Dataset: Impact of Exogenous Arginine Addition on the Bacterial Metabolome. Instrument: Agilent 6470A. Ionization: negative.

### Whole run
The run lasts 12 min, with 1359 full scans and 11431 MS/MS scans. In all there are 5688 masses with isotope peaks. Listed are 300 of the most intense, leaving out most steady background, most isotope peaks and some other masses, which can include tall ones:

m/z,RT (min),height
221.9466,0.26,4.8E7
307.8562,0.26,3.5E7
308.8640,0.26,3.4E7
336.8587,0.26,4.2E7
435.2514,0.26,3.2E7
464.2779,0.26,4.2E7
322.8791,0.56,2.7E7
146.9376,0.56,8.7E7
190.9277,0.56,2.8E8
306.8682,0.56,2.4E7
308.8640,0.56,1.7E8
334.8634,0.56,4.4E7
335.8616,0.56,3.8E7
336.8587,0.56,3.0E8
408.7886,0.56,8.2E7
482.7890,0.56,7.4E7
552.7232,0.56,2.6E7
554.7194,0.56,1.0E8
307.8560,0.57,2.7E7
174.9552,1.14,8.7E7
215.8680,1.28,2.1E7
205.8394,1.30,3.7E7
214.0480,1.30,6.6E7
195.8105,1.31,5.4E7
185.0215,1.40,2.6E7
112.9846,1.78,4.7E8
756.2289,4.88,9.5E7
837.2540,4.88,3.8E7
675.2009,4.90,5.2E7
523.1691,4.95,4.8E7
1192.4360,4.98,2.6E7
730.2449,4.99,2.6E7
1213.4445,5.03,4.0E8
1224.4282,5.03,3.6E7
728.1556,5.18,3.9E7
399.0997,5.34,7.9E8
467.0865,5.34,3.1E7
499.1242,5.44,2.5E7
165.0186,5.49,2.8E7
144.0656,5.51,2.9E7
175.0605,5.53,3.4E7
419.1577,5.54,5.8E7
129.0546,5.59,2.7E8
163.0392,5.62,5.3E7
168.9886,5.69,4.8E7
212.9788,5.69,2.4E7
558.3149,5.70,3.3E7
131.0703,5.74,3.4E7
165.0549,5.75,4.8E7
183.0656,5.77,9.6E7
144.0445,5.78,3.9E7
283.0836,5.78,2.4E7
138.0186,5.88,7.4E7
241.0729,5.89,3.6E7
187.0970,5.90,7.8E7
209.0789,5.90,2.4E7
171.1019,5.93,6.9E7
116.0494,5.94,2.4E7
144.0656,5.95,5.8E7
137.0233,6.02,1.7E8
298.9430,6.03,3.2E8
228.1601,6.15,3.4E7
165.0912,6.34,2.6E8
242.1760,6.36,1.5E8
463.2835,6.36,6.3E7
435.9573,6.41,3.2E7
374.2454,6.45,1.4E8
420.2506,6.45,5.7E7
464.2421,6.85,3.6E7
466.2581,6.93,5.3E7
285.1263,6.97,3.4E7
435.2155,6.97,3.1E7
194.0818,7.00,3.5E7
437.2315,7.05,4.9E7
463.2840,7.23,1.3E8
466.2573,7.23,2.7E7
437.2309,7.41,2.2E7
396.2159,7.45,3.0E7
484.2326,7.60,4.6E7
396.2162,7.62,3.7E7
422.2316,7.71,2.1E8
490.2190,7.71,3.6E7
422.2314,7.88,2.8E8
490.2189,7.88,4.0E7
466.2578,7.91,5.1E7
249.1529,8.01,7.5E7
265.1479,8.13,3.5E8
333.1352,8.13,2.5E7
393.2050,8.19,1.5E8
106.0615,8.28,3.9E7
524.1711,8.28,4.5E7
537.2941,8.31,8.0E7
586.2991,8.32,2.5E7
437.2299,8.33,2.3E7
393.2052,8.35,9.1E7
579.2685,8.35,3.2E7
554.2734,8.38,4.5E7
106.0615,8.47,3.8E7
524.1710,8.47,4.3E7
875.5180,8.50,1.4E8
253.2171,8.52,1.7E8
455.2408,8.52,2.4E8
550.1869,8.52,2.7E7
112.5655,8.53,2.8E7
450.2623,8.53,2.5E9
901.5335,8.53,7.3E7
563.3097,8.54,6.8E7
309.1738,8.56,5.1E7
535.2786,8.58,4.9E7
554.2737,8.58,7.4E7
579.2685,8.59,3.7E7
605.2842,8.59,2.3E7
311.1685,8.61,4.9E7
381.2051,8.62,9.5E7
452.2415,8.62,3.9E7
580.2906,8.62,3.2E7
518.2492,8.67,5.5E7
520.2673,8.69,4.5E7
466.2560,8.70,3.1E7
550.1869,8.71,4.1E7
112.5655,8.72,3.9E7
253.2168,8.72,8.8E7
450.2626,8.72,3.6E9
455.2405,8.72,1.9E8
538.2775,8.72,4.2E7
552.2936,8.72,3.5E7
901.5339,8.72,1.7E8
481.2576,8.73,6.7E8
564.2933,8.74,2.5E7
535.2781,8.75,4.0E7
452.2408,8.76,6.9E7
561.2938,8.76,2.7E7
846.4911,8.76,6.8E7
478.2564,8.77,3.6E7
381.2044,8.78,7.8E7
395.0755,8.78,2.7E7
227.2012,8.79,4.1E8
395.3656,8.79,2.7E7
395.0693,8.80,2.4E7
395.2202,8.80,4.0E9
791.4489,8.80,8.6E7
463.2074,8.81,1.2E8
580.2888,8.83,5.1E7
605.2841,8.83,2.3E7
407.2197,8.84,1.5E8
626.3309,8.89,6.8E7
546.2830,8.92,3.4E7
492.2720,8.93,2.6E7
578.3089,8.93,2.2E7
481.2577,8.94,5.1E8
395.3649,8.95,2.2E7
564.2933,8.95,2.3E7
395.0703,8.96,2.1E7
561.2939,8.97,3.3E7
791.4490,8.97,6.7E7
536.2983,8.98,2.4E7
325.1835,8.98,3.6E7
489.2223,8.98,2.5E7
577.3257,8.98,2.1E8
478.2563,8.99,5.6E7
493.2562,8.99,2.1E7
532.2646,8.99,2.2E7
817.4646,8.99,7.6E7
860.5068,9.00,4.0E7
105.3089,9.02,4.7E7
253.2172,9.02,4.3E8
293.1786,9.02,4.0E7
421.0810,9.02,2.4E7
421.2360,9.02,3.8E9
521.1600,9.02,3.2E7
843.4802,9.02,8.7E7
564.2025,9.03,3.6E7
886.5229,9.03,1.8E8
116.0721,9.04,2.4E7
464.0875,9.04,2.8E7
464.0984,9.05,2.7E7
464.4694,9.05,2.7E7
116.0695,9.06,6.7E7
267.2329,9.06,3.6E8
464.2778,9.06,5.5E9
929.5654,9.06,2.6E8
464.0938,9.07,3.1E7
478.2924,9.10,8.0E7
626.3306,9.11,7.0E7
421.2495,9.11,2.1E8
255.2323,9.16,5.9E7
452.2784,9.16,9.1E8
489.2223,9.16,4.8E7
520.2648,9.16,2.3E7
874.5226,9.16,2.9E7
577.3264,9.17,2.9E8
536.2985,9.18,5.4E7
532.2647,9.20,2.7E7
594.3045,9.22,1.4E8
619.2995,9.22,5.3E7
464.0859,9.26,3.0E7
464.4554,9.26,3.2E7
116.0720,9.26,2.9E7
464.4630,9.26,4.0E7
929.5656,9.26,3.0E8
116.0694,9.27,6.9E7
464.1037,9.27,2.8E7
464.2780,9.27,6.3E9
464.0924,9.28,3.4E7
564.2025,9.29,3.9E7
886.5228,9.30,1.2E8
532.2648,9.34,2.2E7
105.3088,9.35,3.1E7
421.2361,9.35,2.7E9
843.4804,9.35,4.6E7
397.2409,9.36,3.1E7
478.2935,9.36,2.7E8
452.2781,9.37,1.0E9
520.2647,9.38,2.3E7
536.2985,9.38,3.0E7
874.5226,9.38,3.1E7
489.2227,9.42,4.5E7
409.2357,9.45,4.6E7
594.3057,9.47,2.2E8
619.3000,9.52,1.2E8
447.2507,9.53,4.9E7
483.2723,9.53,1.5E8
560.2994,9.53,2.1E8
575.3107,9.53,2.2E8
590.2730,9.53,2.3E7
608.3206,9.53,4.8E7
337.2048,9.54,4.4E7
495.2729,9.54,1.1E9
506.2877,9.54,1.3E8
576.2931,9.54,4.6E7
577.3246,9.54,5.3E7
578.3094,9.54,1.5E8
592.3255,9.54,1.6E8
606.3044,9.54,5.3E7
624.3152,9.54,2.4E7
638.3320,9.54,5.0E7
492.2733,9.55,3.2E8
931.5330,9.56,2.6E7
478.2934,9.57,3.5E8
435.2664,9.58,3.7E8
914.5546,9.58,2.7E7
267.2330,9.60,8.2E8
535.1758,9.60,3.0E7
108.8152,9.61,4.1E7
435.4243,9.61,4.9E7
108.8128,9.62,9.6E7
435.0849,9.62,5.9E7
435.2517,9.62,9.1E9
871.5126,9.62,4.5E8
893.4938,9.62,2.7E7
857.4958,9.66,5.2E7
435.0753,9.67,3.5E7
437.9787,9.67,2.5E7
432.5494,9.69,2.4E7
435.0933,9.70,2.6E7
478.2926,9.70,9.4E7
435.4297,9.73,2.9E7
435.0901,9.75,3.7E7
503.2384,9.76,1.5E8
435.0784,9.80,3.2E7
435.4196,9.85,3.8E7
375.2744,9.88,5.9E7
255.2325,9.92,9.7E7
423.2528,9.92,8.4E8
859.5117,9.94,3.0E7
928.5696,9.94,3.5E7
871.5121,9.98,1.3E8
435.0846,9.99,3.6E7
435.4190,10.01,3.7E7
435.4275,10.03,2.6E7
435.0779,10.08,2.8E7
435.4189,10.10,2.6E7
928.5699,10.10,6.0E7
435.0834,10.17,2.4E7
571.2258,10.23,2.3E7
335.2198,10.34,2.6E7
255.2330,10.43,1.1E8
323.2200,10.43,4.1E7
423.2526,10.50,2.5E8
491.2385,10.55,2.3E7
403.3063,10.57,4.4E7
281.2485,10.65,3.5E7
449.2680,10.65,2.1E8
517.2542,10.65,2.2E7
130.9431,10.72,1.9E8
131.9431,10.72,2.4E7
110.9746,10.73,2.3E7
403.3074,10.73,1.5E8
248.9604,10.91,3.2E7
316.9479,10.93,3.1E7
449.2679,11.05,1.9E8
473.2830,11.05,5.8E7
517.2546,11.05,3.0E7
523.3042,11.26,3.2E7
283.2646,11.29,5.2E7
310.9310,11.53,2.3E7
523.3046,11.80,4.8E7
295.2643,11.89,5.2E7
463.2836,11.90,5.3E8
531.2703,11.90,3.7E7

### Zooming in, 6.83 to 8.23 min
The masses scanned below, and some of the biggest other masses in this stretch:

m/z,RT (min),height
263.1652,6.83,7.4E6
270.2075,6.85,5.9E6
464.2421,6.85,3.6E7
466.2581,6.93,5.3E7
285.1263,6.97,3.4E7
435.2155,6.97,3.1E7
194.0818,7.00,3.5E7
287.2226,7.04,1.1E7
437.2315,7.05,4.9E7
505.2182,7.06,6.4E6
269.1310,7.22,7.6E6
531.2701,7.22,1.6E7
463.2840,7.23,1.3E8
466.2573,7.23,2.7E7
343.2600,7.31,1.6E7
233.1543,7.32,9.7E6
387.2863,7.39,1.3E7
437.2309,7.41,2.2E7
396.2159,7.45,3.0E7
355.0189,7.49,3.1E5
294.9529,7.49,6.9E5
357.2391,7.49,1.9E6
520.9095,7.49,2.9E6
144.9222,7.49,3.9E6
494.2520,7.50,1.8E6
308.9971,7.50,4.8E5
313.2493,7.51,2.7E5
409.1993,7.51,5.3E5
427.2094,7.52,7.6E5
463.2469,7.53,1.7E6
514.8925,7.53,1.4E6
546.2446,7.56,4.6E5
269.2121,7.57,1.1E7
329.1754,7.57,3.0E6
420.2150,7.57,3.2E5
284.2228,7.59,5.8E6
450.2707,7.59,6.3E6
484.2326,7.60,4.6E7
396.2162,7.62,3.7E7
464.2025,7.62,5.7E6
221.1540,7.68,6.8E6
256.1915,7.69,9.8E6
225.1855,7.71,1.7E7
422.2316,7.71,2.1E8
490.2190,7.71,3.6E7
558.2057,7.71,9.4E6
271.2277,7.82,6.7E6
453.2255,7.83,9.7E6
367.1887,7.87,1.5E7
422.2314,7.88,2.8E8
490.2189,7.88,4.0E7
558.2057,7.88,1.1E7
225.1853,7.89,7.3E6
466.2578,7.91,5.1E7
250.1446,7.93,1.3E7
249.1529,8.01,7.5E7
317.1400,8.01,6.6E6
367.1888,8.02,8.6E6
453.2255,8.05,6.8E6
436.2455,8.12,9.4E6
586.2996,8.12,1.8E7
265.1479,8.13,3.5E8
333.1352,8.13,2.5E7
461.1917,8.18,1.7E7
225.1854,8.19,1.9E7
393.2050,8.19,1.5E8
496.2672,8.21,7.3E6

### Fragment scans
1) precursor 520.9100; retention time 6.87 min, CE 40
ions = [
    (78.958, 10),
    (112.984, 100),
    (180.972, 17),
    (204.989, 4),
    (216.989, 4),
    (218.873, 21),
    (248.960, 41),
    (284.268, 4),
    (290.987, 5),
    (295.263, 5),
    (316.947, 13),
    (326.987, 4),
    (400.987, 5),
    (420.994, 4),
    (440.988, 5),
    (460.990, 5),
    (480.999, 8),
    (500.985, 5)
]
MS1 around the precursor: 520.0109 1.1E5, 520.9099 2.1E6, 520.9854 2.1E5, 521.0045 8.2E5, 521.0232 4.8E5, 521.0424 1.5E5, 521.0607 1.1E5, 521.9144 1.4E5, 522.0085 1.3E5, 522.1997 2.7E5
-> Likely inorganic or metal-containing ion. (p = 0.80)

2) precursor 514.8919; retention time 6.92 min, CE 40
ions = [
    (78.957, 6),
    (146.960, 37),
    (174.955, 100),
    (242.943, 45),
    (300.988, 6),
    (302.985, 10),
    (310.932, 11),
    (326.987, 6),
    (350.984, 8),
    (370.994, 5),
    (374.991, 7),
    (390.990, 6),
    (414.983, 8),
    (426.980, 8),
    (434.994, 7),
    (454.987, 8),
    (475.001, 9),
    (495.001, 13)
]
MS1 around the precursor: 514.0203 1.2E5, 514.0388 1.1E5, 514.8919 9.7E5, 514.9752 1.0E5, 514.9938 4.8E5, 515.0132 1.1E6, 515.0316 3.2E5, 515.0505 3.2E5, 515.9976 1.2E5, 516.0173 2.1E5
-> Likely inorganic or metal-containing ion. (p = 0.80) The spectrum may be mixed.

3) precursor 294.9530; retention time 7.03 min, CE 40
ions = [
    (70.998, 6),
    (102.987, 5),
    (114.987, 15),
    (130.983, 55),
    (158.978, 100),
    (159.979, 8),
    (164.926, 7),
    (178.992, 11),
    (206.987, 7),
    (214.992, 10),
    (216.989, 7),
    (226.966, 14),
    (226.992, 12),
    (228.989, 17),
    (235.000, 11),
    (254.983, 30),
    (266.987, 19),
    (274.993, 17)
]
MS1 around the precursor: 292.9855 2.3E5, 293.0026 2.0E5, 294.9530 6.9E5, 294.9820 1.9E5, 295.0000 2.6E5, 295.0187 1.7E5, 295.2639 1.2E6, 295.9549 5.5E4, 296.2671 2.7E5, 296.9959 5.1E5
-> Likely inorganic or metal-containing ion. (p = 0.80) The spectrum may be mixed.

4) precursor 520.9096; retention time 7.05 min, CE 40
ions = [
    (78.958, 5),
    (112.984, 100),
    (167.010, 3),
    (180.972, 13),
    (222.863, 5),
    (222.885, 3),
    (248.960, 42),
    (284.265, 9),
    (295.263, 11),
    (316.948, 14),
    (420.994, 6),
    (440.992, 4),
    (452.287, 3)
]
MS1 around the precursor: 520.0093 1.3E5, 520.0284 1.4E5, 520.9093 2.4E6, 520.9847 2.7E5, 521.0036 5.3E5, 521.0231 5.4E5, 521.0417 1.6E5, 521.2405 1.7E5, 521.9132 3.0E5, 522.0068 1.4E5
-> Likely inorganic or metal-containing ion. (p = 0.80)

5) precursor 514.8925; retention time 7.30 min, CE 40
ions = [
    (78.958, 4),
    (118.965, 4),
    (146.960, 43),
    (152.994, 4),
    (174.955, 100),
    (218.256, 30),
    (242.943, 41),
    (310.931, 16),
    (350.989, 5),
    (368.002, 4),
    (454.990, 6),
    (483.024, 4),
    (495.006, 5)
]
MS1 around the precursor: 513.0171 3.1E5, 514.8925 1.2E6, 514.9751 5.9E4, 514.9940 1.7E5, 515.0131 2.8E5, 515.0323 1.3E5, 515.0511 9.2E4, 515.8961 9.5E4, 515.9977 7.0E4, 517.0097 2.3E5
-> Likely inorganic or metal-containing ion. (p = 0.80)

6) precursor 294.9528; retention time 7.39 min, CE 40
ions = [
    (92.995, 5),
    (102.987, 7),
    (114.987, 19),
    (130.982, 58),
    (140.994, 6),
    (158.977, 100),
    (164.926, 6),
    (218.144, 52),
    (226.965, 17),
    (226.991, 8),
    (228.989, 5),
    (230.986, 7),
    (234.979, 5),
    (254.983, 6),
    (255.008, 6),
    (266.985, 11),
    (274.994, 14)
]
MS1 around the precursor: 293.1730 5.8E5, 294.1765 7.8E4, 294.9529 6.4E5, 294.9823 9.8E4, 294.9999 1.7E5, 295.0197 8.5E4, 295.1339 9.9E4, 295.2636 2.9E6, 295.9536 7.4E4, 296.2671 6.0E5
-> Likely inorganic or metal-containing ion. (p = 0.80) The spectrum may be mixed.

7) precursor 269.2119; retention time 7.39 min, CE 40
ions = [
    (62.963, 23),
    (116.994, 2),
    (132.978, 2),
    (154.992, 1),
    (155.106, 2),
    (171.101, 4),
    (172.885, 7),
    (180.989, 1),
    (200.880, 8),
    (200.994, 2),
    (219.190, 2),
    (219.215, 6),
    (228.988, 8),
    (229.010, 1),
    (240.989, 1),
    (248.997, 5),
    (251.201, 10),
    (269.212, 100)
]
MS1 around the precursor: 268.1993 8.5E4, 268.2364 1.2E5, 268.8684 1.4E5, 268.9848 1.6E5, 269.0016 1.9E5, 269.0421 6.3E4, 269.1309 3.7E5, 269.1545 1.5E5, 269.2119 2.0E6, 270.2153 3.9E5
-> The ion is C16H29O3-. A better scan would help confirm this.

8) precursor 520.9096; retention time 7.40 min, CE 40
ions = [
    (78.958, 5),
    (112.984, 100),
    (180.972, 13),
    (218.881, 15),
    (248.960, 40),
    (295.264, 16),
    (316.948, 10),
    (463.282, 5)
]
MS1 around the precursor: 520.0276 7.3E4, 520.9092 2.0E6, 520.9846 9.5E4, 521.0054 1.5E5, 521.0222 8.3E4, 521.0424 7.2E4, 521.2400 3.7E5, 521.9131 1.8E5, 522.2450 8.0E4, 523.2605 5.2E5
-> Likely inorganic or metal-containing ion. (p = 0.80)

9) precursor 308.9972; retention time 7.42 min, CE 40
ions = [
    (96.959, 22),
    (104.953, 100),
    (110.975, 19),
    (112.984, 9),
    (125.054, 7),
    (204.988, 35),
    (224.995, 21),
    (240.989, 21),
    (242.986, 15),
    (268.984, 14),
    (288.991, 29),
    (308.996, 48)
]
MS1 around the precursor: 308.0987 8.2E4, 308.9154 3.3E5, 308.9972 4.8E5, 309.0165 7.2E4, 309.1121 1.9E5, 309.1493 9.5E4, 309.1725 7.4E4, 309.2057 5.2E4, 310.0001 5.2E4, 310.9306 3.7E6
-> Best ion formula, uncertain: C12H3F6O3-. The spectrum may be mixed.

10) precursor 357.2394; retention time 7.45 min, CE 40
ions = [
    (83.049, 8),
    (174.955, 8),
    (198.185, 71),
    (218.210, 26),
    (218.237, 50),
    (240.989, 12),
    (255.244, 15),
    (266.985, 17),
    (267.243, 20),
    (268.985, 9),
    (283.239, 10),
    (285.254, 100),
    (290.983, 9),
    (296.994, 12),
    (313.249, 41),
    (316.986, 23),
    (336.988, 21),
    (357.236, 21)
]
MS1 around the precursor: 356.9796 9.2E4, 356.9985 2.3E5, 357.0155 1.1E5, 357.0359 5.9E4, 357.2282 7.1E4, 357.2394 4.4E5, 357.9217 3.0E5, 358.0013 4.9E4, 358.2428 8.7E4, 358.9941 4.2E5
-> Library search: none. No formula scored well. Mass differences fit CO2 to 313.249. The spectrum may be mixed.

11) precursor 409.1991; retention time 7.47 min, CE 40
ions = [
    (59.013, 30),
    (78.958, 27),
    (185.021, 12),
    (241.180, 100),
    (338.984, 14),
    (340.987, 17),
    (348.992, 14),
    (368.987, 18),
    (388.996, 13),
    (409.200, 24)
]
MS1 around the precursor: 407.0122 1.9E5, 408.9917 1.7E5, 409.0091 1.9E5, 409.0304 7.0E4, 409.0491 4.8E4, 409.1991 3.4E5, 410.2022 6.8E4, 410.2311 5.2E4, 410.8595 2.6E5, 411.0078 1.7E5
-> The ion is C18H34O8P-. This ion alone may not settle the call. (p = 0.95).
Fragment ions: 409.200: C18H34O8P- precursor; 241.180: C14H25O3-; 185.021: C4H10O6P-; 78.958: O3P-; 59.013: C2H3O2-

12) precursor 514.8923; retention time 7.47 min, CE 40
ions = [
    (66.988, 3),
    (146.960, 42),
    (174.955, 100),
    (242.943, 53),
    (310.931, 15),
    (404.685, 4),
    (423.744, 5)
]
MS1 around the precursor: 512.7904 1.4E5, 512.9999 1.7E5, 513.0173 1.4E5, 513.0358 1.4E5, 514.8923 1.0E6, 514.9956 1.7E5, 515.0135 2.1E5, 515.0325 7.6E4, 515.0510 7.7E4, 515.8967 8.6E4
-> Likely inorganic or metal-containing ion. A better scan would help confirm this. (p = 0.78)

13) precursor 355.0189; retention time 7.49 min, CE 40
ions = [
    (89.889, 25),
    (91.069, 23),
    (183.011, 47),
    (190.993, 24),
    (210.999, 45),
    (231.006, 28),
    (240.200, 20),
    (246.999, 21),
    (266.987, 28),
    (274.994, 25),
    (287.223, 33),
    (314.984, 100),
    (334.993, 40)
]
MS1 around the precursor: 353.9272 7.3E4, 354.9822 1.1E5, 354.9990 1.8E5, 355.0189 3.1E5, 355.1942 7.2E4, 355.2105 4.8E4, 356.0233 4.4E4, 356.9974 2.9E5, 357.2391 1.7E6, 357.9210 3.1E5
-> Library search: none. Tentative formulas, best first: C10H16N2O6PS2- 0.21. The spectrum may be mixed.

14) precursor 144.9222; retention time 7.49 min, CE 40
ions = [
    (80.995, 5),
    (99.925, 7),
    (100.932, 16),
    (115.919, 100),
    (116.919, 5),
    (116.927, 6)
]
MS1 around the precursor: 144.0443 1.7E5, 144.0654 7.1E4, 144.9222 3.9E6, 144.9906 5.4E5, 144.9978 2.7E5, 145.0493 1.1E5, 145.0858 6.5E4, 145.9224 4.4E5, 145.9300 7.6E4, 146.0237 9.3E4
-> Likely inorganic or metal-containing ion. (p = 0.80)

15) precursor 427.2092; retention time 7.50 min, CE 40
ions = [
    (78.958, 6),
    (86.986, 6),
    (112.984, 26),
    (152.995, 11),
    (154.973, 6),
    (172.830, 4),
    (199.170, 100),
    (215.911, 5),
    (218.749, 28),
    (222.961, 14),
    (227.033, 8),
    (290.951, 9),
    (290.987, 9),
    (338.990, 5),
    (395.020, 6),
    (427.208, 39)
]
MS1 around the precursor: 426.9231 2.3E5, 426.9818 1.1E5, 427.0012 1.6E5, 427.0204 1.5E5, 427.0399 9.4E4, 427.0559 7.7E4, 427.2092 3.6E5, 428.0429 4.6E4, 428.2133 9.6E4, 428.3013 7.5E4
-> The ion is C18H36O9P-. (p = 0.97). Likely class: Glycerophospholipids.
Fragment ions: 427.208: C18H36O9P- precursor; 199.170: C12H23O2-; 152.995: C3H6O5P-; 78.958: O3P-

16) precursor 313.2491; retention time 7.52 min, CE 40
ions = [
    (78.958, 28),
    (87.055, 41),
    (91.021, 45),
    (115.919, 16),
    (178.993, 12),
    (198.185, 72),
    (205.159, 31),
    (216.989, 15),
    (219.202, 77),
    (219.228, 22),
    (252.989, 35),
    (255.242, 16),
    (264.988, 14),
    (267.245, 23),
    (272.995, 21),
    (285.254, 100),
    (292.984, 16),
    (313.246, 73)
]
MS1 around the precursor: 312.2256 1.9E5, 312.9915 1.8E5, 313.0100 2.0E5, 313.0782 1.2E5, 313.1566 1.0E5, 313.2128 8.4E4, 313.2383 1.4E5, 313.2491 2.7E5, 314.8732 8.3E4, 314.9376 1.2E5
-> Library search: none. No formula scored well. Mass differences fit CO to 285.254. The spectrum may be mixed.

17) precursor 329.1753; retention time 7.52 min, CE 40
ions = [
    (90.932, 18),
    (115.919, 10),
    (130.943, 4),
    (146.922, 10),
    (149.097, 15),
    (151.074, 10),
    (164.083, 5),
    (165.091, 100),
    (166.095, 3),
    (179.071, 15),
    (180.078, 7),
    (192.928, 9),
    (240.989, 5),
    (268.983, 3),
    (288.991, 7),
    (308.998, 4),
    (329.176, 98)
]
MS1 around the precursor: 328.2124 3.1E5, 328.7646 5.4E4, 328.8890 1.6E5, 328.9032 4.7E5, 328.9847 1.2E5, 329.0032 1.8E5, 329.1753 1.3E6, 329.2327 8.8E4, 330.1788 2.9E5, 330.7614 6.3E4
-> Ion C20H25O4-, likely [M-H]- of C20H26O4; structure open. (p = 0.99).
Fragment ions: 329.176: C20H25O4- precursor; 179.071: C10H11O3-; 165.091: C10H13O2-; 151.074: C9H11O2-; 149.097: C10H13O-

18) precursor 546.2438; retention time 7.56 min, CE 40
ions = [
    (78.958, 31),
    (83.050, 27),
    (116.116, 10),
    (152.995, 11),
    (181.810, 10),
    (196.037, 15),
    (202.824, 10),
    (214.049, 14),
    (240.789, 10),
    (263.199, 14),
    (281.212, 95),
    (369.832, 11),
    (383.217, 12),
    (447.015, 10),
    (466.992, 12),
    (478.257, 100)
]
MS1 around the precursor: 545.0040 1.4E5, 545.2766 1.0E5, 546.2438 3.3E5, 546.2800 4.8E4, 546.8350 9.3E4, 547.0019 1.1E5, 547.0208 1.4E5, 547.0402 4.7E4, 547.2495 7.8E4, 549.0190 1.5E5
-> A weak lead: PE 17:1, C22H42NO8P, [M-H+HCOONa]-. This ion alone may not settle the call. (p = 0.69).
Fragment ions: 281.212: C17H29O3-; 214.049: C12H8NO3-; 83.050: C5H7O-; 78.958: O3P-

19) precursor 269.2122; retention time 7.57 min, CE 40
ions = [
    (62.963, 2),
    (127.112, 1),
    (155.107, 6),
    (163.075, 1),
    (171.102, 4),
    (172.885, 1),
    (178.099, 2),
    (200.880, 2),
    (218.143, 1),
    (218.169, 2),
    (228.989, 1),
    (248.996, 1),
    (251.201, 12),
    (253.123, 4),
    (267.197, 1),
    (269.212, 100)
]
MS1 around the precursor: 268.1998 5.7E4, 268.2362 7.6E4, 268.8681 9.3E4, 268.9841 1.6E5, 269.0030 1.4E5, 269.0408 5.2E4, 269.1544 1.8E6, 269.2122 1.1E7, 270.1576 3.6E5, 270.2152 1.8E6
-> Ion C16H29O3-, likely [M-H]- of C16H30O3; structure open. (p = 0.99). Likely class: Fatty Acyls.
Fragment ions: 269.212: C16H29O3- precursor; 251.201: C16H27O2- (H2O lost); 171.102: C9H15O3- (C7H14 lost); 155.107: C9H15O2-; 127.112: C8H15O-

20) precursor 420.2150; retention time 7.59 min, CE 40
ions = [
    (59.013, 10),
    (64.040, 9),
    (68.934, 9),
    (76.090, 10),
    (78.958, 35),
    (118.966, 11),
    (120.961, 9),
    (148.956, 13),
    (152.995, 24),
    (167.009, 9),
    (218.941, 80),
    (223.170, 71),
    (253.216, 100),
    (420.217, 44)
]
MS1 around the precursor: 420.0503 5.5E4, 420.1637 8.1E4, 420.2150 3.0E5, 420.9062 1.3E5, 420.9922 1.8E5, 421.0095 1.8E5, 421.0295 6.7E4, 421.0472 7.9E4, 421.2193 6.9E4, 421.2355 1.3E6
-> A weak lead: LPE 14:2, C19H36NO7P, [M-H]-. (p = 0.70).
Fragment ions: 420.217: C19H35NO7P- precursor; 253.216: C16H29O2-; 223.170: C14H23O2-; 152.995: C3H6O5P-; 78.958: O3P-; 64.040: CH6NO2-; 59.013: C2H3O2-

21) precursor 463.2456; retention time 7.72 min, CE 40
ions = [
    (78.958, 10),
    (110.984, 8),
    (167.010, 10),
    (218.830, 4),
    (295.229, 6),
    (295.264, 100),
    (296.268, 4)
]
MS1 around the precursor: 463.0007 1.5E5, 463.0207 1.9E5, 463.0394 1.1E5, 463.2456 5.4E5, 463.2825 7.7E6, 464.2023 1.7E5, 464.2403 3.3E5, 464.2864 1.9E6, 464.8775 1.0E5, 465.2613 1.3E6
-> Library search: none. Tentative formulas, best first: C22H40O8P- 0.81. Top candidate: [M-H]- of C22H41O8P. Assuming C22H40O8P-: peaks explained: 295.264 C19H35O2-, 167.010 C4H8O5P-, 110.984 CH4O4P-, 78.958 O3P-. The spectrum may be mixed.

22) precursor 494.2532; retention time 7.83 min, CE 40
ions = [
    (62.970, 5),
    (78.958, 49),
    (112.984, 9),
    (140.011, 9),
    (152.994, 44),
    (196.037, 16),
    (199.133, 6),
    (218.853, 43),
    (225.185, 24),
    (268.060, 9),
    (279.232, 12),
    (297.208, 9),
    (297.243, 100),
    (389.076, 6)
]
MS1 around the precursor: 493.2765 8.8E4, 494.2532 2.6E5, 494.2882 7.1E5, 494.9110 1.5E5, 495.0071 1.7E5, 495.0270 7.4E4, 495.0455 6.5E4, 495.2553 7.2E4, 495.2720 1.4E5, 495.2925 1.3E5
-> A weak lead: LPE 17:2;O2, C22H42NO9P, [M-H]-. (p = 0.61) The spectrum may be mixed.
Fragment ions: 297.243: C18H33O3-; 279.232: C18H31O2-; 225.185: C14H25O2-; 199.133: C11H19O3-; 196.037: C5H11NO5P-; 152.994: C3H6O5P-; 140.011: C2H7NO4P-; 78.958: O3P-

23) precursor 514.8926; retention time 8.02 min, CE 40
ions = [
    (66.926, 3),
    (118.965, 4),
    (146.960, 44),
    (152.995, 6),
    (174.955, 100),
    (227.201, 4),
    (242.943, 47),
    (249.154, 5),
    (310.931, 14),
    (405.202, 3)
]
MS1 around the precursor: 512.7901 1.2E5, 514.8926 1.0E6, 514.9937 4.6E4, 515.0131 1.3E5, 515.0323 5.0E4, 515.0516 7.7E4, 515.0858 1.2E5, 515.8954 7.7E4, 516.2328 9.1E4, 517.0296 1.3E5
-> Likely inorganic or metal-containing ion. A better scan would help confirm this. (p = 0.78)

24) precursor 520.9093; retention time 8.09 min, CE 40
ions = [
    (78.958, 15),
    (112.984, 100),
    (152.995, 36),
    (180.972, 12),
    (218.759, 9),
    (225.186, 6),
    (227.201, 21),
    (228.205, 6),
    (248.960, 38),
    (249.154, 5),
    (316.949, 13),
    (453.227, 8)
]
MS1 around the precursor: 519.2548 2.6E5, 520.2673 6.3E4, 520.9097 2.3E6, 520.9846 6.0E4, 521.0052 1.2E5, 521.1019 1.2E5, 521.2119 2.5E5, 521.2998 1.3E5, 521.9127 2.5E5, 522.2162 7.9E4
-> Likely inorganic or metal-containing ion. (p = 0.80)

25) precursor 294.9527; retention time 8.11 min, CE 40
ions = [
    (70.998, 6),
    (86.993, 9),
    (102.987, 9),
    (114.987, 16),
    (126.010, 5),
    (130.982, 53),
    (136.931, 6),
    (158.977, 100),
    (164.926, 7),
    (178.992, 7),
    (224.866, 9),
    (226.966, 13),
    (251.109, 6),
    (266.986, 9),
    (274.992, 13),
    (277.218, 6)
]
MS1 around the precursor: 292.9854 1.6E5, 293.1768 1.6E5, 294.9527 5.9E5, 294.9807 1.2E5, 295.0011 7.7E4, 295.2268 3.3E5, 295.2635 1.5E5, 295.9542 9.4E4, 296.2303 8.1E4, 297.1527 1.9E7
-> Likely inorganic or metal-containing ion. (p = 0.80) The spectrum may be mixed.

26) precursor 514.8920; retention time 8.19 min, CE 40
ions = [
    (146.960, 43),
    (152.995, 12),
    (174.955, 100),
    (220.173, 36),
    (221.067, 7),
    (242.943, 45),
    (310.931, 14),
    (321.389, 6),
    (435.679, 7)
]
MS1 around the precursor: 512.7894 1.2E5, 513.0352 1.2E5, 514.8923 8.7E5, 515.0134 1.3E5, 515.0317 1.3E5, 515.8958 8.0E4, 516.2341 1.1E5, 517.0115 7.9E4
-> Likely inorganic or metal-containing ion. A better scan would help confirm this. (p = 0.78)

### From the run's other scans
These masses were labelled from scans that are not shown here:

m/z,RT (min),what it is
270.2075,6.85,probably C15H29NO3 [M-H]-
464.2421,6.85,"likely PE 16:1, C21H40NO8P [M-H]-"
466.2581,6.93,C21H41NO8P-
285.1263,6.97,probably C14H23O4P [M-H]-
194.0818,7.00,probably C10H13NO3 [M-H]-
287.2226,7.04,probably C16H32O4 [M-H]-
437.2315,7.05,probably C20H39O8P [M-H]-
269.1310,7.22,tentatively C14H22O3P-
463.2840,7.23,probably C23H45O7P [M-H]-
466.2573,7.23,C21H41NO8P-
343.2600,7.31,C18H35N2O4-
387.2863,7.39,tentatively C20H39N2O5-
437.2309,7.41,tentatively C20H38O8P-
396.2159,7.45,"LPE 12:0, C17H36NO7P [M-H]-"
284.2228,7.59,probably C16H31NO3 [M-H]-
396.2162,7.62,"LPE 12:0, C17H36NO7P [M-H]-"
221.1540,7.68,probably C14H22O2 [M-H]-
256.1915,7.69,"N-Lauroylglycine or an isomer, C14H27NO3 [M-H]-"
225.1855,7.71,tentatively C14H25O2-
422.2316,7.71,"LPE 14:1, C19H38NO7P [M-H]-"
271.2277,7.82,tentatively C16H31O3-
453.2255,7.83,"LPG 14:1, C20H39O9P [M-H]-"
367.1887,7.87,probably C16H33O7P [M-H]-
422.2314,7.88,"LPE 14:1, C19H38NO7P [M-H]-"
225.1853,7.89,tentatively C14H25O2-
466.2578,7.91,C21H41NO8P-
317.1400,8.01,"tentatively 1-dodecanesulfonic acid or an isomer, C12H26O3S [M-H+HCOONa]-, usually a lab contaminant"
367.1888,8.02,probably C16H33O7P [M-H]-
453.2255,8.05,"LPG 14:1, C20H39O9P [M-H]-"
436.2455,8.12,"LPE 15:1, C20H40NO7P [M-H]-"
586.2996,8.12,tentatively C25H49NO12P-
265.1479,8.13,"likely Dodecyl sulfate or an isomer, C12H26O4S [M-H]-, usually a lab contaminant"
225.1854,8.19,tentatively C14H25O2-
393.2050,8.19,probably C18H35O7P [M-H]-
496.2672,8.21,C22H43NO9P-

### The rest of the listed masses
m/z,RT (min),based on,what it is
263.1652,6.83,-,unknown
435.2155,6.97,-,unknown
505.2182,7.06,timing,probably [M-H+HCOONa]- of the molecule that gives 437.2315 (C20H39O8P)
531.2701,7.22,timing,probably [M-H+HCOONa]- of the molecule that gives 463.2840 (C23H45O7P)
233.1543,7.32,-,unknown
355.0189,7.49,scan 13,unknown
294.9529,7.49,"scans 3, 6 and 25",probably an inorganic or metal-containing ion
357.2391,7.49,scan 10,unknown
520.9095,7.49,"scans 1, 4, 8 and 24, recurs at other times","probably an inorganic or metal-containing ion (perhaps background, or a peak's tail)"
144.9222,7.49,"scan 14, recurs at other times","probably an inorganic or metal-containing ion (perhaps background, or a peak's tail)"
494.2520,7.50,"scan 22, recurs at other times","tentatively LPE 17:2;O2, C22H42NO9P [M-H]- (the spectrum may be mixed) (perhaps background, or a peak's tail)"
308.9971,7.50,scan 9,tentatively C12H3F6O3- (the spectrum may be mixed)
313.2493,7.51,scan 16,unknown
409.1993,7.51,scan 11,probably C18H34O8P-
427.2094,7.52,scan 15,C18H36O9P-
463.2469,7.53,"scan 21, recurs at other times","unknown (perhaps background, or a peak's tail)"
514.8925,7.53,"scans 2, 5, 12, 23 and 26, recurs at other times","probably an inorganic or metal-containing ion (perhaps background, or a peak's tail)"
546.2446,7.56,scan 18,"tentatively PE 17:1, C22H42NO8P [M-H+HCOONa]-"
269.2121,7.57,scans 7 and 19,probably C16H30O3 [M-H]-
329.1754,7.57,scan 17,probably C20H26O4 [M-H]-
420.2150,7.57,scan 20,"tentatively LPE 14:2, C19H36NO7P [M-H]-"
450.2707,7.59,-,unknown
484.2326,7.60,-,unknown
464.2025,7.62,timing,probably [M-H+HCOONa]- of the molecule that gives 396.2162 (LPE 12:0)
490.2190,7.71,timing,probably [M-H+HCOONa]- of the molecule that gives 422.2316 (LPE 14:1)
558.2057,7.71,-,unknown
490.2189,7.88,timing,probably [M-H+HCOONa]- of the molecule that gives 422.2314 (LPE 14:1)
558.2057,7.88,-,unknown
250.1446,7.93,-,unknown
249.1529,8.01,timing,"probably [M-H]- of the molecule that gives 317.1400 (tentatively 1-dodecanesulfonic acid or an isomer), usually a lab contaminant"
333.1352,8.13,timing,"probably [M-H+HCOONa]- of the molecule that gives 265.1479 (likely Dodecyl sulfate or an isomer), usually a lab contaminant"
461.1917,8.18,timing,probably [M-H+HCOONa]- of the molecule that gives 393.2050 (C18H35O7P)

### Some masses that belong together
- At 7.05 min, 2 masses probably come from one molecule, C20H39O8P: 437.2315 [M-H]- and 505.2182 [M-H+HCOONa]-.
- At 7.23 min, 2 masses probably come from one molecule, C23H45O7P: 463.2840 [M-H]- and 531.2701 [M-H+HCOONa]-.
- At 7.62 min, 2 masses probably come from one molecule, LPE 12:0 (C17H36NO7P): 396.2162 [M-H]- and 464.2025 [M-H+HCOONa]-.
- At 7.71 min, 2 masses probably come from one molecule, LPE 14:1 (C19H38NO7P): 422.2316 [M-H]- and 490.2190 [M-H+HCOONa]-.
- At 7.88 min, 2 masses probably come from one molecule, LPE 14:1 (C19H38NO7P): 422.2314 [M-H]- and 490.2189 [M-H+HCOONa]-.
- At 8.01 min, 2 masses probably come from one molecule, tentatively 1-dodecanesulfonic acid or an isomer (C12H26O3S), usually a lab contaminant: 317.1400 [M-H+HCOONa]- and 249.1529 [M-H]-.
- At 8.13 min, 2 masses probably come from one molecule, likely Dodecyl sulfate or an isomer (C12H26O4S), usually a lab contaminant: 265.1479 [M-H]- and 333.1352 [M-H+HCOONa]-.
- At 8.19 min, 2 masses probably come from one molecule, C18H35O7P: 393.2050 [M-H]- and 461.1917 [M-H+HCOONa]-.